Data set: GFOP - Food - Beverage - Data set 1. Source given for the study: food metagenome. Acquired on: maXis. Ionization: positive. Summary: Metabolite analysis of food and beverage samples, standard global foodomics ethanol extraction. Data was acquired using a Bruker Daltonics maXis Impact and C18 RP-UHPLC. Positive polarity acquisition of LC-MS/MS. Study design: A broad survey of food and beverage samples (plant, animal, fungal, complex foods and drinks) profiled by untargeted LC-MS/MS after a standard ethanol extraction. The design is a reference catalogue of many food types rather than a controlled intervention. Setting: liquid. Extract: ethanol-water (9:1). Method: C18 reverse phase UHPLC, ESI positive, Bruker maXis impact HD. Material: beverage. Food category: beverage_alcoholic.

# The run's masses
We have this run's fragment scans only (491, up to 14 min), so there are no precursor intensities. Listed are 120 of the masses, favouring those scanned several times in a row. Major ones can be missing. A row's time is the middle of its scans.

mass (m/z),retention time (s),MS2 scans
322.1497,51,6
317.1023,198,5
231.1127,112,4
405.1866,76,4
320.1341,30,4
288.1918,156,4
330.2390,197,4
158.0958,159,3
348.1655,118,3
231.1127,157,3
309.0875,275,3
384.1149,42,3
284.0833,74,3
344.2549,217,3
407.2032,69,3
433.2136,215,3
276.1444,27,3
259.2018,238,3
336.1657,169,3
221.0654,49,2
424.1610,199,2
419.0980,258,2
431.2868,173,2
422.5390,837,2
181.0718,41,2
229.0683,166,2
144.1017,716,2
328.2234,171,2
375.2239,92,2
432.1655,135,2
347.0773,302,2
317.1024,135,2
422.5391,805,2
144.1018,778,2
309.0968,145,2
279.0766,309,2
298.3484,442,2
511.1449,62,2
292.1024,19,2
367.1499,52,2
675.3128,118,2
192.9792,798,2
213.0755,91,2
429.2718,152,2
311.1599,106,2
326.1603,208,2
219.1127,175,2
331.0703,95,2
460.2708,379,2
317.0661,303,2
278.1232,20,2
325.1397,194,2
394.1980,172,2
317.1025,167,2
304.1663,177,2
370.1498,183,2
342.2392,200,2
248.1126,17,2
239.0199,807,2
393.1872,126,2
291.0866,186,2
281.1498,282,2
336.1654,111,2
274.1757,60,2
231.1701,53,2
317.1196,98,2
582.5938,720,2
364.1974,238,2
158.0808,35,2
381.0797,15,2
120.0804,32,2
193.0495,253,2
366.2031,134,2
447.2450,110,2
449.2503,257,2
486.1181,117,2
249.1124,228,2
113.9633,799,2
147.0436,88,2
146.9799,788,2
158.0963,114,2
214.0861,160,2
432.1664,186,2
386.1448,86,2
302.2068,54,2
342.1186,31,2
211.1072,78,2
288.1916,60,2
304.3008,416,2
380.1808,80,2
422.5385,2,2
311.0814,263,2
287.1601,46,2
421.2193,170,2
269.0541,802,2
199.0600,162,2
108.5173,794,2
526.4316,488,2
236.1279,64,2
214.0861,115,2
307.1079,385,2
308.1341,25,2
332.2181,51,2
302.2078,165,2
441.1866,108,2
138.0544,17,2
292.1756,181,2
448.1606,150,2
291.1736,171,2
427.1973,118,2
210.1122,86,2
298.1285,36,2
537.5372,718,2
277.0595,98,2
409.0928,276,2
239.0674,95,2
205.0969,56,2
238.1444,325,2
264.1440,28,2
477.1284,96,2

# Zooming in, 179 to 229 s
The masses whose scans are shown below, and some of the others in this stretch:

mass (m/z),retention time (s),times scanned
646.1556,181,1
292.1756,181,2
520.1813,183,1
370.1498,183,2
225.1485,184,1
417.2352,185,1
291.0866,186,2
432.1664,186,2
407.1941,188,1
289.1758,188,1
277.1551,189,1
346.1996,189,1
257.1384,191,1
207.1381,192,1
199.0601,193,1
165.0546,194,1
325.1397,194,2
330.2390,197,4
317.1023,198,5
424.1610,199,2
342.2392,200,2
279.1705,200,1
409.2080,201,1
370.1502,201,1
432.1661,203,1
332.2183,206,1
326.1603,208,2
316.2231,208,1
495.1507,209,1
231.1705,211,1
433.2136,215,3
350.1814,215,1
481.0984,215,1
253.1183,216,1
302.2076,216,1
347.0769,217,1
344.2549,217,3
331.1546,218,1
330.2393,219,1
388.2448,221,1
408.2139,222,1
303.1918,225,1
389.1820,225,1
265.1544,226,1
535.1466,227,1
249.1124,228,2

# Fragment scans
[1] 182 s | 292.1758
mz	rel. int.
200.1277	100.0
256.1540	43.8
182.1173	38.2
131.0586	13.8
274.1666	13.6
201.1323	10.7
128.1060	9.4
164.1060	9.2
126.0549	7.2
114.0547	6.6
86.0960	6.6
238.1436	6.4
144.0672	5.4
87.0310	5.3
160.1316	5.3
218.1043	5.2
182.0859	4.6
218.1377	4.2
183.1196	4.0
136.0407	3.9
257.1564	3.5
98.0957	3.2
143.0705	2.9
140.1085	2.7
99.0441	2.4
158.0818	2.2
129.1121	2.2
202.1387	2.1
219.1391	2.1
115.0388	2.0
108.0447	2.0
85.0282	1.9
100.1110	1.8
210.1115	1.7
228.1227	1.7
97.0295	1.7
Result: Likely formula C13H25NO6 ([M+H]+, ion C13H26NO6+). Estimated probability 0.72.
Fragment ions: 86.0960: C5H12N+; 114.0547: C5H8NO2+; 126.0549: C6H8NO2+; 128.1060: C7H14NO+; 164.1060: C10H14NO+; 182.1173: C10H16NO2+; 200.1277: C10H18NO3+; 218.1377: C10H20NO4+; 238.1436: C13H20NO3+; 256.1540: C13H22NO4+

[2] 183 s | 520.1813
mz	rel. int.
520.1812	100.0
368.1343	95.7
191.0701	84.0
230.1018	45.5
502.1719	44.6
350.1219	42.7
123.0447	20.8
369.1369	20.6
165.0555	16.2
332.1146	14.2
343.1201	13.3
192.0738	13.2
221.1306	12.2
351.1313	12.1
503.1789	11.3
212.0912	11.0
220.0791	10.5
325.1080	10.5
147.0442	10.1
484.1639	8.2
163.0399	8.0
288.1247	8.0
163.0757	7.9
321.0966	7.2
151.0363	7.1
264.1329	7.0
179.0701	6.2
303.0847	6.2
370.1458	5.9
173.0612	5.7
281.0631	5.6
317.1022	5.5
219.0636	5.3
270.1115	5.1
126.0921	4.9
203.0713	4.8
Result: Likely formula C25H29NO11 ([M+H]+, ion C25H30NO11+). Estimated probability 0.89.
Fragment ions: 123.0447: C7H7O2+; 126.0921: C7H12NO+; 147.0442: C9H7O2+; 163.0757: C10H11O2+; 165.0555: C9H9O3+; 179.0701: C10H11O3+; 191.0701: C11H11O3+; 203.0713: C12H11O3+; 212.0912: C10H14NO4+; 219.0636: C12H11O4+; 230.1018: C10H16NO5+; 270.1115: C16H16NO3+; 303.0847: C16H15O6+; 317.1022: C17H17O6+; 321.0966: C16H17O7+; 325.1080: C19H17O5+; 343.1201: C22H17NO3+•; 350.1219: C17H20NO7+; 351.1313: C17H21NO7+•; 368.1343: C17H22NO8+; 502.1719: C25H28NO10+; 503.1789: C25H29NO10+•; 520.1812: C25H30NO11+ precursor

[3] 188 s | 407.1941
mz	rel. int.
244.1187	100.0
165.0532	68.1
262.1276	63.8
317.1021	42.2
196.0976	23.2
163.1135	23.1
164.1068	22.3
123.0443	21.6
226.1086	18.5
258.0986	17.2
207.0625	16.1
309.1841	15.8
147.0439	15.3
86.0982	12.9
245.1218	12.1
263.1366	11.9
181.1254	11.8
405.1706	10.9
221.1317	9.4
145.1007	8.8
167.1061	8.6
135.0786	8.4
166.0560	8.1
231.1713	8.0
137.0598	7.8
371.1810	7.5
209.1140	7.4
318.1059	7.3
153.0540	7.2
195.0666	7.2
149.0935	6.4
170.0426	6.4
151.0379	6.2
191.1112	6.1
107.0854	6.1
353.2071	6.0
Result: By mass alone: 145.1007 C11H13+, 123.0443 C7H7O2+, 107.0854 C8H11+.

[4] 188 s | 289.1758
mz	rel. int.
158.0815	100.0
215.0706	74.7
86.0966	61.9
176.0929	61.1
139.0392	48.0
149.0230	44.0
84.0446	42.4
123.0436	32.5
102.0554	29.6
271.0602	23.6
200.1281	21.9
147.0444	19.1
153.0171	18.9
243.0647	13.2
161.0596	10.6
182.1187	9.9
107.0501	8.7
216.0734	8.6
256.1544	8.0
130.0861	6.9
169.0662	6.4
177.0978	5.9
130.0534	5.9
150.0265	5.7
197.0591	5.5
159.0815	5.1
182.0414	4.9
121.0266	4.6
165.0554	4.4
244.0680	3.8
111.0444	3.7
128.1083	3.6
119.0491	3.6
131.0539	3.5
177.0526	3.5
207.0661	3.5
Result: Likely formula C13H24N2O5 ([M+H]+, ion C13H25N2O5+). Estimated probability 0.82.
Fragment ions: 84.0446: C4H6NO+; 86.0966: C5H12N+; 102.0554: C4H8NO2+; 123.0436: C7H7O2+; 130.0861: C6H12NO2+; 139.0392: C7H7O3+; 147.0444: C9H7O2+; 149.0230: C8H5O3+; 153.0171: C7H5O4+; 158.0815: C7H12NO3+; 161.0596: C10H9O2+; 200.1281: C10H18NO3+

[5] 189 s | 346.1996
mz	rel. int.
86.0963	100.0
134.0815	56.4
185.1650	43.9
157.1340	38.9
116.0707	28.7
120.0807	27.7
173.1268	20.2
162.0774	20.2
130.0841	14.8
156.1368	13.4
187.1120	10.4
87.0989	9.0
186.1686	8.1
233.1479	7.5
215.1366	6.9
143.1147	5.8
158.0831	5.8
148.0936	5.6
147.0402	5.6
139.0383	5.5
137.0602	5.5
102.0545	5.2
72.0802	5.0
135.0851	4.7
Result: By mass alone: 157.1340 C8H17N2O+, 134.0815 C5H12NO3+, 120.0807 C8H10N+, 116.0707 C5H10NO2+, 102.0545 C4H8NO2+, 86.0963 C5H12N+.

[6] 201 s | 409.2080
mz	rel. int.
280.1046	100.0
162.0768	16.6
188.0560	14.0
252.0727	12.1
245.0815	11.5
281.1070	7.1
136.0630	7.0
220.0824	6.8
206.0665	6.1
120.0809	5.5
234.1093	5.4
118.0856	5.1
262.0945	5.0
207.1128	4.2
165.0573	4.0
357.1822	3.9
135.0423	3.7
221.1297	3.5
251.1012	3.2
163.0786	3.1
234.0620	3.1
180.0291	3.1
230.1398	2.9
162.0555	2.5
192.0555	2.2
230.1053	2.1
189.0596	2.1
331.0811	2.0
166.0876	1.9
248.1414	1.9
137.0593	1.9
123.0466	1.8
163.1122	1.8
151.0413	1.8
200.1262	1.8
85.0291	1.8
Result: By mass alone: 120.0809 C8H10N+, 118.0856 C5H12NO2+.

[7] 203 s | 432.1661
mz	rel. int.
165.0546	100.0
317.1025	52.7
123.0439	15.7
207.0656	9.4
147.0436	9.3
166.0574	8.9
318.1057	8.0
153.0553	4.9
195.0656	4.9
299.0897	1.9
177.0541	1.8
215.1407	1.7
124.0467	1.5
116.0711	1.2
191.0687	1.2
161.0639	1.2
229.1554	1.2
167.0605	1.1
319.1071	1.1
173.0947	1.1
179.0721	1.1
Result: Best ion formula, uncertain: C22H26NO8+. Estimated probability 0.81.
Fragment ions: 123.0439: C7H7O2+; 147.0436: C9H7O2+; 153.0553: C8H9O3+; 165.0546: C9H9O3+; 195.0656: C10H11O4+; 207.0656: C11H11O4+; 317.1025: C17H17O6+

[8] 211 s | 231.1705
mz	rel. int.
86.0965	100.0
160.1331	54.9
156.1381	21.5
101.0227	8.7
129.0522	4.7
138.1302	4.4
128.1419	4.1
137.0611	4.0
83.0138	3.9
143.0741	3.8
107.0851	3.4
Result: Likely formula C11H22N2O3 ([M+H]+, ion C11H23N2O3+). Estimated probability 0.71.
Fragment ions: 86.0965: C5H12N+; 101.0227: C4H5O3+; 156.1381: C9H18NO+; 160.1331: C8H18NO2+

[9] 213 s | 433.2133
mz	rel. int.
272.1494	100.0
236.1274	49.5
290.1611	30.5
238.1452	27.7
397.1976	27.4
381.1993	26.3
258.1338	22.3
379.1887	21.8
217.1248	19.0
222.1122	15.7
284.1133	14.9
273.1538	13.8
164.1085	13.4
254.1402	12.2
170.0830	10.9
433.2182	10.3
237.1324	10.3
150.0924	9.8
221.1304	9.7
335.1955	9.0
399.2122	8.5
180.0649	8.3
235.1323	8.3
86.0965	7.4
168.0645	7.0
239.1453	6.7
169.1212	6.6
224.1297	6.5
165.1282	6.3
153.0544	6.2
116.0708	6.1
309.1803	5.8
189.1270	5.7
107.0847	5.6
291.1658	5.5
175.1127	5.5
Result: By mass alone: 165.1282 C11H17O+, 116.0708 C5H10NO2+, 107.0847 C8H11+, 86.0965 C5H12N+.

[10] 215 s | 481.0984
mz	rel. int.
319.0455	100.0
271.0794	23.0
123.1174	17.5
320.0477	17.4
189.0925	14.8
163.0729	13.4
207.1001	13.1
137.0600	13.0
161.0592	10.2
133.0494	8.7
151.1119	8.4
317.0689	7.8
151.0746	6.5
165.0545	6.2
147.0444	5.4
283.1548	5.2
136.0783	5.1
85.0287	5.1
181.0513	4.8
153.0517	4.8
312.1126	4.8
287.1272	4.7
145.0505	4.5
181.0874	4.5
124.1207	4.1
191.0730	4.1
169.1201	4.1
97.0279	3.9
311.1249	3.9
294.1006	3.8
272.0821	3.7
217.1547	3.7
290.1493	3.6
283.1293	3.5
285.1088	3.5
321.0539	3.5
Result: Likely Myricetin-3-O-galactoside, O=c1c(OC2OC(CO)C(O)C(O)C2O)c(-c2cc(O)c(O)c(O)c2)oc2cc(O)cc(O)c12 or a close isomer (C21H20O13, [M+H]+). Estimated probability 0.86. Likely class: Flavonoids.
Fragment ions: 85.0287: C4H5O2+; 123.1174: C9H15+; 133.0494: C5H9O4+; 137.0600: C8H9O2+; 147.0444: C9H7O2+; 151.0746: C9H11O2+; 151.1119: C10H15O+; 161.0592: C10H9O2+; 165.0545: C9H9O3+; 207.1001: C12H15O3+; 271.0794: C12H15O7+; 287.1272: C17H19O4+; 319.0455: C15H11O8+
Candidates for C21H20O13 [M+H]+, with the chance of each: Myricetin-3-O-galactoside, O=c1c(OC2OC(CO)C(O)C(O)C2O)c(-c2cc(O)c(O)c(O)c2)oc2cc(O)cc(O)c12 0.31; none of these 0.69

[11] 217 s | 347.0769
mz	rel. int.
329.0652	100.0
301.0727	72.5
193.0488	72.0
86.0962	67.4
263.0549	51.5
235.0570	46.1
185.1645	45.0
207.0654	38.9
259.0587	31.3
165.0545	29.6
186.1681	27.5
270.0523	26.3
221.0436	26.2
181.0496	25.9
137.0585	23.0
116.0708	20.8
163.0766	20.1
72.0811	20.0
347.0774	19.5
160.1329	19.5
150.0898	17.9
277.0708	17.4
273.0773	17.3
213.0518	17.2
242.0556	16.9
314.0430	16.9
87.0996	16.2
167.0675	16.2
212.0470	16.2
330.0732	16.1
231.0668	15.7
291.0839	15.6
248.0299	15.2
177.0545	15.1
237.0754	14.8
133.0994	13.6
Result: Precursor loses H2O to 329.0652, CH2O2 to 301.0727, C2H2O3 to 273.0773. By mass alone: 116.0708 C5H10NO2+, 86.0962 C5H12N+, 72.0811 C4H10N+. Tentative formulas, best first: C18H11N4O4+ 0.29.

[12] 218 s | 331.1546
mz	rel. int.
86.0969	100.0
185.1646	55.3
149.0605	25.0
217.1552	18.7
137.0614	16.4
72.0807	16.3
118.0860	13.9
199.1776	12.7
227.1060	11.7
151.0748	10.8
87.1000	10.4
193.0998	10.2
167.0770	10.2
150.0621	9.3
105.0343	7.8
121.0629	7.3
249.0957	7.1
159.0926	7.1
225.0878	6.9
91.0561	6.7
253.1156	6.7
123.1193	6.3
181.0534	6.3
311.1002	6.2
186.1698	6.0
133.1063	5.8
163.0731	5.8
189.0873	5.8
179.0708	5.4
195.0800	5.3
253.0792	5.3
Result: By mass alone: 118.0860 C5H12NO2+, 86.0969 C5H12N+, 72.0807 C4H10N+.

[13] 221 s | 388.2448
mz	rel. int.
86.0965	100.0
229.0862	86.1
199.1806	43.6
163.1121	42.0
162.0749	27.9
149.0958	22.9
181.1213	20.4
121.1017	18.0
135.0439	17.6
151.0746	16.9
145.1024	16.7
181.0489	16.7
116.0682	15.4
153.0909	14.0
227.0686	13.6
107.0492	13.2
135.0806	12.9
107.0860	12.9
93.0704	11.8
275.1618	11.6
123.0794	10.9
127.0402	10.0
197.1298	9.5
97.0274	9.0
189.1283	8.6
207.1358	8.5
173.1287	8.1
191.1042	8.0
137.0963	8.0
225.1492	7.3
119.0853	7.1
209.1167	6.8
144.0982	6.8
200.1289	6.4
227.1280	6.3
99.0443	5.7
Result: By mass alone: 163.1121 C11H15O+, 137.0963 C9H13O+, 135.0806 C9H11O+, 121.1017 C9H13+, 119.0853 C9H11+, 107.0860 C8H11+, 99.0443 C5H7O2+, 93.0704 C7H9+, 86.0965 C5H12N+.

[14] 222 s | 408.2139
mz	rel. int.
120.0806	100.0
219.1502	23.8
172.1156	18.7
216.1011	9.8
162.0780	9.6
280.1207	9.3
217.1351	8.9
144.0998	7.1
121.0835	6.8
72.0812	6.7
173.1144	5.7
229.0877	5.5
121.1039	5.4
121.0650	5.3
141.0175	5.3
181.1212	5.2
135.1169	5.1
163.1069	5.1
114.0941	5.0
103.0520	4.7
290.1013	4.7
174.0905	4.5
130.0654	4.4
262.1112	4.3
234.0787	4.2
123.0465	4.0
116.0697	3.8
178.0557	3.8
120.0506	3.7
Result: Best ion formula, uncertain: C20H30N3O6+. Estimated probability 0.56.
Fragment ions: 72.0812: C4H10N+; 120.0806: C8H10N+; 121.0650: C8H9O+; 130.0654: C9H8N+; 135.1169: C10H15+; 141.0175: C6H5O4+; 163.1069: C6H15N2O3+; 174.0905: C11H12NO+; 181.1212: C11H17O2+; 216.1011: C13H14NO2+; 219.1502: C13H19N2O+; 290.1013: C15H16NO5+

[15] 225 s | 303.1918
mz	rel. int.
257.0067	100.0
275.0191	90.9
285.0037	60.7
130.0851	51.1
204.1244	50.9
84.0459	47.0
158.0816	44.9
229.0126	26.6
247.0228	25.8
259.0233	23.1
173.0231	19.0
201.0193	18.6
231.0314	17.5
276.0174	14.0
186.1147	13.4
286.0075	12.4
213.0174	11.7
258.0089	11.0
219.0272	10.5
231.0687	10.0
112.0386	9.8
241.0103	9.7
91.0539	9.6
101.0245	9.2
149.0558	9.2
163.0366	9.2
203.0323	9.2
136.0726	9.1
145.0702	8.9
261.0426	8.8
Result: By mass alone: 158.0816 C7H12NO3+, 112.0386 C5H6NO2+, 91.0539 C7H7+.

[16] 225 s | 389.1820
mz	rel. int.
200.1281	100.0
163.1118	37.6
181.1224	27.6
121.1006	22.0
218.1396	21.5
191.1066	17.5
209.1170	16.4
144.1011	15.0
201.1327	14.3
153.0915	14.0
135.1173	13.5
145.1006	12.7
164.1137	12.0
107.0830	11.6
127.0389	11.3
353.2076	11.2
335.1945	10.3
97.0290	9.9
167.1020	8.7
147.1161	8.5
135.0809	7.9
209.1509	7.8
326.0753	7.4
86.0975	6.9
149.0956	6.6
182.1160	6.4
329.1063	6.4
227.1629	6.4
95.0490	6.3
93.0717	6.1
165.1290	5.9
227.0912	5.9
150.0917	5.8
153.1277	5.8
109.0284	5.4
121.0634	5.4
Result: Precursor loses C6H12O6 to 209.1170. By mass alone: 163.1118 C11H15O+, 153.1277 C10H17O+, 150.0917 C9H12NO+, 147.1161 C11H15+, 145.1006 C11H13+, 135.1173 C10H15+, 135.0809 C9H11O+, 121.1006 C9H13+, 97.0290 C5H5O2+. Tentative formulas, best first: C19H25N4O5+ 0.14.

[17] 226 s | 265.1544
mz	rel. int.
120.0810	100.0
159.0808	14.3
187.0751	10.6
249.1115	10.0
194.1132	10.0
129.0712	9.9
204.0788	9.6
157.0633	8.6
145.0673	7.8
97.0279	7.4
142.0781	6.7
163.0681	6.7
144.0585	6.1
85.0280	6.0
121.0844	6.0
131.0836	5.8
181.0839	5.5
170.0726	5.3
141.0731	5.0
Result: Best ion formula, uncertain: C14H21N2O3+. Estimated probability 0.55.
Fragment ions: 85.0280: C4H5O2+; 97.0279: C5H5O2+; 120.0810: C8H10N+; 159.0808: C11H11O+; 187.0751: C12H11O2+
Candidates for C14H20N2O3 [M+H]+, with the chance of each: Phenylalanylvaline, CC(C)C(NC(=O)C(N)Cc1ccccc1)C(=O)O 0.10; none of these 0.90

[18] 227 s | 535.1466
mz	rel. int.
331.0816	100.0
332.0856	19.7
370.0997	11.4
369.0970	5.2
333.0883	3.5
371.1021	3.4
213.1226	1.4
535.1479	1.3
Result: Best ion formula, uncertain: C25H27O13+. Estimated probability 0.88.
Fragment ions: 331.0816: C17H15O7+; 369.0970: C20H17O7+; 535.1479: C25H27O13+ precursor

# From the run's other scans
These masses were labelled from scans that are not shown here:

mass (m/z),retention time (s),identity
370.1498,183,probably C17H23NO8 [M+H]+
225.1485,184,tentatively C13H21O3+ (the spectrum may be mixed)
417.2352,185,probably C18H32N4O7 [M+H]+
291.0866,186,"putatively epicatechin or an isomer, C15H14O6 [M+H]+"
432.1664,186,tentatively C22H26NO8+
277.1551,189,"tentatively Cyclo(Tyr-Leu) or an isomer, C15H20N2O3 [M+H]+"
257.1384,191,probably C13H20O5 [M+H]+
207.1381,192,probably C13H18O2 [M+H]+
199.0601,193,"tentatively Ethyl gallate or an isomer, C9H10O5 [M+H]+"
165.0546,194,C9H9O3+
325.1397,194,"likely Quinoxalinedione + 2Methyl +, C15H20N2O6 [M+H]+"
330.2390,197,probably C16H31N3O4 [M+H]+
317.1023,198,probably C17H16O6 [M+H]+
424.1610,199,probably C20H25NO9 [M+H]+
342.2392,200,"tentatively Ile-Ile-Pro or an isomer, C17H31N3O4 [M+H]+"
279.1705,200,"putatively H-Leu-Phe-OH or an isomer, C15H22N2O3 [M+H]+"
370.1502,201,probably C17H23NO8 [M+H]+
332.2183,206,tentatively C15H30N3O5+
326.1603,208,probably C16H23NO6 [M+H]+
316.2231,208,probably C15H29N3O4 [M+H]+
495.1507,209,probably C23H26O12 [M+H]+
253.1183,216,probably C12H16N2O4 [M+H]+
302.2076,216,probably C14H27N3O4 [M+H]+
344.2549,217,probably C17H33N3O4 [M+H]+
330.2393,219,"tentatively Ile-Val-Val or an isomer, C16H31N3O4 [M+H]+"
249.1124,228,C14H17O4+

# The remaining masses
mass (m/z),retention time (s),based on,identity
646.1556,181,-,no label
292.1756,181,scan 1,probably C13H25NO6 [M+H]+
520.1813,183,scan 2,probably C25H29NO11 [M+H]+
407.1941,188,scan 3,no label
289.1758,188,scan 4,probably C13H24N2O5 [M+H]+
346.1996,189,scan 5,no label
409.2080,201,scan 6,no label
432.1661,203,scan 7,tentatively C22H26NO8+
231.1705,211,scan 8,probably C11H22N2O3 [M+H]+
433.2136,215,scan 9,no label
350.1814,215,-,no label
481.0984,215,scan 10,"likely Myricetin-3-O-galactoside or an isomer, C21H20O13 [M+H]+"
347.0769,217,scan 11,no label
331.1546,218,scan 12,no label
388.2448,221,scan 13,no label
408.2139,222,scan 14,tentatively C20H30N3O6+
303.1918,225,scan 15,no label
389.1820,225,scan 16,no label
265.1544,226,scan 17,tentatively C14H21N2O3+
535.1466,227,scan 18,tentatively C25H27O13+